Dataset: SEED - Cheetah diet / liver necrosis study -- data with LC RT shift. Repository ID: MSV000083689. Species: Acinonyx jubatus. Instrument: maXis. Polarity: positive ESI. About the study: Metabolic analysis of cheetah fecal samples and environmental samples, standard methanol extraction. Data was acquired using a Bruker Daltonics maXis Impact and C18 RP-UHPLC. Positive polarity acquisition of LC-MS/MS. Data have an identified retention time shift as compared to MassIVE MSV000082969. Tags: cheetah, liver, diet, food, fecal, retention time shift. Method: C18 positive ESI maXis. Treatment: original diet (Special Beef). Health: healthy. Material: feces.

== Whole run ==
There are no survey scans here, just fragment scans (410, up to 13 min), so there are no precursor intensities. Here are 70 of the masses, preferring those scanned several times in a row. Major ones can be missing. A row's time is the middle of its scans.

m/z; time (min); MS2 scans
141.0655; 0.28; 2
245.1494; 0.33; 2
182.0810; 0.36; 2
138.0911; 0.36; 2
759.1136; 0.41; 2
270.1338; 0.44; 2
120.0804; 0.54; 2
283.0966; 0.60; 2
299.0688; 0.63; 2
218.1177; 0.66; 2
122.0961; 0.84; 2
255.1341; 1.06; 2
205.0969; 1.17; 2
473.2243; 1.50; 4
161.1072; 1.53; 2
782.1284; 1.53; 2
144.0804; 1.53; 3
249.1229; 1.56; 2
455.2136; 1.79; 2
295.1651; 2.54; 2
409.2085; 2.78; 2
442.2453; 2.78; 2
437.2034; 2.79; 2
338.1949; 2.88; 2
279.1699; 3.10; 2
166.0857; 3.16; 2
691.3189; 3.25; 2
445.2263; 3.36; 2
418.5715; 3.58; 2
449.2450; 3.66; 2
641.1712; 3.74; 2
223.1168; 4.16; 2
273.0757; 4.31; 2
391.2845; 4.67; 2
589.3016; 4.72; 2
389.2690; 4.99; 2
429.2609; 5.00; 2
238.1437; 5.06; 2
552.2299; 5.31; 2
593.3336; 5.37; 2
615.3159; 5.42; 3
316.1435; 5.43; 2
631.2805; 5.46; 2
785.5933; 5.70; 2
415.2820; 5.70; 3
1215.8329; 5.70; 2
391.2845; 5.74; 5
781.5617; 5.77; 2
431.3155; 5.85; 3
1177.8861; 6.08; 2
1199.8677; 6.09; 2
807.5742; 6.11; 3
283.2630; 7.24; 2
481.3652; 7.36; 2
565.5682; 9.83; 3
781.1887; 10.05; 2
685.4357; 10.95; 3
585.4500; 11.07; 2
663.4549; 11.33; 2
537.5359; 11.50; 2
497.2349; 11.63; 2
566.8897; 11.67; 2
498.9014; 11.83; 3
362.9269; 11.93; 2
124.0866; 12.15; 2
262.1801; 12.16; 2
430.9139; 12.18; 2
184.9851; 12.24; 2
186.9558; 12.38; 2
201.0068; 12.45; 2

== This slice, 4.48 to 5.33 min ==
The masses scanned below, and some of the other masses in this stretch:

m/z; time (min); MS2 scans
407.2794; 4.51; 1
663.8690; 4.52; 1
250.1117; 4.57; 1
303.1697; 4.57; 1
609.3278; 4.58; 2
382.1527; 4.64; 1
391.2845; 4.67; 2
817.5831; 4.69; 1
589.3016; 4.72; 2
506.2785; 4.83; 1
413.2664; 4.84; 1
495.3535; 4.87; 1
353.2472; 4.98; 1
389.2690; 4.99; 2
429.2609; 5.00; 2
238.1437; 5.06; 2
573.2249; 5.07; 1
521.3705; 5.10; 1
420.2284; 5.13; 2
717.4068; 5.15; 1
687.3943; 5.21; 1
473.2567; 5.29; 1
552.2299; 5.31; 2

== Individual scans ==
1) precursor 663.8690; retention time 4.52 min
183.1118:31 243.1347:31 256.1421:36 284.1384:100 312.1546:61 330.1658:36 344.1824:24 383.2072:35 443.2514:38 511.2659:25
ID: No formula scored well. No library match.

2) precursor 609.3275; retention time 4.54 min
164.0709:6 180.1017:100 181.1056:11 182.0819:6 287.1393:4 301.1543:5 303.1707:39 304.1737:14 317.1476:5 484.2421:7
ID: C33H45N4O7+; most likely C33H44N4O7 as [M+H]+. No structure assigned. Estimated probability 0.86. Class: Tetrapyrroles and derivatives.
Peaks: 484.2421 C26H34N3O6+ (loss of C7H11NO) | 317.1476 C17H21N2O4+ | 303.1707 C17H23N2O3+ | 301.1543 C17H21N2O3+ | 287.1393 C16H19N2O3+ | 180.1017 C10H14NO2+ | 164.0709 C9H10NO2+

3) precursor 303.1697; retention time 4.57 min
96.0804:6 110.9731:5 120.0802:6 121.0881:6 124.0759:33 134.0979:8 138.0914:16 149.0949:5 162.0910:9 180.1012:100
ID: Ion formula probably C17H23N2O3+. Estimated probability 0.53.
Peaks: 180.1012 C10H14NO2+ (loss of C7H9NO) | 162.0910 C10H12NO+ (loss of C7H11NO2) | 149.0949 C10H13O+ (loss of C7H10N2O2) | 138.0914 C8H12NO+ (loss of C9H11NO2) | 124.0759 C7H10NO+ (loss of C10H13NO2) | 120.0802 C8H10N+ (loss of C9H13NO3) | 96.0804 C6H10N+

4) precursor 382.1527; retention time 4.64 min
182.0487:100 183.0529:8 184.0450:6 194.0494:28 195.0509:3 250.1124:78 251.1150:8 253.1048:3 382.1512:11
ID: Likely CSc1nc(NCC=C(C)C)c2ncn(C3OC(CO)C(O)C3O)c2n1 (C16H23N5O4S, [M+H]+). Estimated probability 0.75. Class: Purine nucleosides.
Chance of each structure for C16H23N5O4S [M+H]+: CSc1nc(NCC=C(C)C)c2ncn(C3OC(CO)C(O)C3O)c2n1, p=0.75 | something else, p=0.25
Peaks: 382.1512 C16H24N5O4S+ (precursor) | 250.1124 C11H16N5S+ from *n1cnc2c(NCC=C(C)C)nc(SC)nc21 | 194.0494 C7H8N5S+ (loss of C9H16O4) | 184.0450 C5H6N5O3+ (loss of C11H18OS)

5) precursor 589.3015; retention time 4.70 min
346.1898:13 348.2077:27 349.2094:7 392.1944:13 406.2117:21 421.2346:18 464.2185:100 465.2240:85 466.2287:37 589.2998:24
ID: C33H41N4O6+; most likely C33H40N4O6 as [M+H]+. No structure assigned. Estimated probability 0.87. Class: Tetrapyrroles and derivatives.
Chance of each structure for C33H40N4O6 [M+H]+: CC=C1C(=CC2=NC(=Cc3[nH]c(CC4NC(=O)C(CC)=C4C)c(C)c3CCC(=O)O)C(CCC(=O)O)=C2C)NC(=O)C1C (in silico), p=0.13 | something else, p=0.87
Peaks: 589.2998 C33H41N4O6+ (precursor) | 465.2240 C28H33O6+ (loss of C5H8N4) | 406.2117 C24H28N3O3+ (loss of C9H13NO3) | 392.1944 C23H26N3O3+ (loss of C10H15NO3) | 346.1898 C22H24N3O+

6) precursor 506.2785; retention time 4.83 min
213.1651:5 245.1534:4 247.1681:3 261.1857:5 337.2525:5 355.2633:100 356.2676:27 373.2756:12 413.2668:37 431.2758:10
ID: Ion formula probably C24H44NO8S+. This ion alone may not settle the call.

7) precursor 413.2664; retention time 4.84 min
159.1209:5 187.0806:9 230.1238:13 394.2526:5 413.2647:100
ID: The ion is C24H38NaO4+. A better scan would help confirm this.

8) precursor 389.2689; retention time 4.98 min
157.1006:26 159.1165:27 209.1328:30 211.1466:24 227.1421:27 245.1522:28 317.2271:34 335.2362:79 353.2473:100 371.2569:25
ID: Likely 7-Ketodeoxycholic acid, CC(CCC(=O)O)C1CCC2C3C(=O)CC4CC(O)CCC4(C)C3CC(O)C12C (C24H38O5, [M+H-H2O]+). Estimated probability 0.74. Class: Steroids and steroid derivatives.
Chance of each structure: 7-Ketodeoxycholic acid, CC(CCC(=O)O)C1CCC2C3C(=O)CC4CC(O)CCC4(C)C3CC(O)C12C as [M+H-H2O]+, p=0.74 | 9(11),(5beta)-Cholenic acid-3alpha-ol-12-one, CC(CCC(=O)O)C1CCC2C3CCC4CC(O)CCC4(C)C3=CC(=O)C12C as [M+H]+, p=0.04 | something else, p=0.22
Peaks: 371.2569 C24H35O3+ (loss of H2O) | 353.2473 C24H33O2+ (loss of 2 H2O) | 335.2362 C24H31O+ (loss of 3 H2O) | 317.2271 C24H29+ | 245.1522 C16H21O2+ (loss of C8H16O2) | 227.1421 C16H19O+ (loss of C8H18O3) | 211.1466 C16H19+ (loss of C8H18O4) | 209.1328 C16H17+ | 159.1165 C12H15+ | 157.1006 C12H13+

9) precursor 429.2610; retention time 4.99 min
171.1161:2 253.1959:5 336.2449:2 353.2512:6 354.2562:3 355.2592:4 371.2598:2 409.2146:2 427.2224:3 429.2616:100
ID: The ion is C24H38NaO5+.

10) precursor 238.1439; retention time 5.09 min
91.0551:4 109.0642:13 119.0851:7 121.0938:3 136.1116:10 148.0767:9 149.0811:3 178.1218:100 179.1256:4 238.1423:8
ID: C13H20NO3+; most likely C13H19NO3 as [M+H]+. No structure assigned. Estimated probability 0.86.
Peaks: 238.1423 C13H20NO3+ (precursor) | 178.1218 C11H16NO+ (loss of C2H4O2) | 136.1116 C9H14N+ (loss of C4H6O3) | 119.0851 C9H11+ (loss of C4H9NO3) | 109.0642 C7H9O+ (loss of C6H11NO2)

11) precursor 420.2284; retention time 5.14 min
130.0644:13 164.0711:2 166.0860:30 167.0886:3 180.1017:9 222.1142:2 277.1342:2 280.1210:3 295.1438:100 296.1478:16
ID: Ion formula probably C25H30N3O3+. Estimated probability 0.61.
Peaks: 295.1438 C18H19N2O2+ (loss of C7H11NO) | 180.1017 C10H14NO2+ | 166.0860 C9H12NO2+ | 130.0644 C9H8N+

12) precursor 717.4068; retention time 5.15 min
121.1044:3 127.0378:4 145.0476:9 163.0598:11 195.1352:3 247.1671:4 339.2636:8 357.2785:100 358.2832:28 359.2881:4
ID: Ion formula probably C36H61O14+. This ion alone may not settle the call. Estimated probability 0.61.
Peaks: 357.2785 C24H37O2+ | 247.1671 C16H23O2+ | 163.0598 C6H11O5+

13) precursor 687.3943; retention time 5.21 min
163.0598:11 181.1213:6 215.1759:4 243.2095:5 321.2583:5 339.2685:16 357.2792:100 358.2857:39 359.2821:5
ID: Ion formula probably C35H59O13+. Estimated probability 0.79. Class: Steroids and steroid derivatives.
Peaks: 358.2857 C24H38O2+• | 357.2792 C24H37O2+ | 339.2685 C24H35O+ | 321.2583 C24H33+ | 243.2095 C18H27+ | 181.1213 C11H17O2+ | 163.0598 C6H11O5+

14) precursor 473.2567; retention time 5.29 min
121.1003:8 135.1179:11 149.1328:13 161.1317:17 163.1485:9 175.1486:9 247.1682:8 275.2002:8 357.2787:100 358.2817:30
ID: The ion is C24H41O7S+.

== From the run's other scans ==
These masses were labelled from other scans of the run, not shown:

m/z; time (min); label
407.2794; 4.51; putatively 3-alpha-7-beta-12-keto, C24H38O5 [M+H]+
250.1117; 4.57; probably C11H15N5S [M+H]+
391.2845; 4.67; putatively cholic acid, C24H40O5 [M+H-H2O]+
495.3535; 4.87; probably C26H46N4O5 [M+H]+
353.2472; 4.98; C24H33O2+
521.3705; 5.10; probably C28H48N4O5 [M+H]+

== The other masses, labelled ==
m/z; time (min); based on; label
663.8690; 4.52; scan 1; unknown
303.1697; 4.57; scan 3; tentatively C17H23N2O3+
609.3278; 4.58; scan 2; probably C33H44N4O7 [M+H]+
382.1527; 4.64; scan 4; likely CSc1nc(NCC=C(C)C)c2ncn(C3OC(CO)C(O)C3O)c2n1, C16H23N5O4S [M+H]+
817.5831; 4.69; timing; probably [2M+H]+ of the molecule that gives 391.2845 (putatively cholic acid)
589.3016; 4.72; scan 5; probably C33H40N4O6 [M+H]+
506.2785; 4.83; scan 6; tentatively C24H44NO8S+
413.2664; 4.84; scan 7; probably C24H38NaO4+
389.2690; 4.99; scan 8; likely 7-Ketodeoxycholic acid, C24H38O5 [M+H-H2O]+
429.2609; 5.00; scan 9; probably C24H38NaO5+
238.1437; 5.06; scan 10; probably C13H19NO3 [M+H]+
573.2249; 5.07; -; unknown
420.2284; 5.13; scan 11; tentatively C25H30N3O3+
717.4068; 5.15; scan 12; tentatively C36H61O14+
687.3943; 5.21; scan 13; tentatively C35H59O13+
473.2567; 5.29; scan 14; probably C24H41O7S+
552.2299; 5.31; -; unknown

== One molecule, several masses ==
- At 4.67 min, 2 masses probably come from one molecule, putatively cholic acid (C24H40O5): 391.2845 [M+H-H2O]+ and 817.5831 [2M+H]+.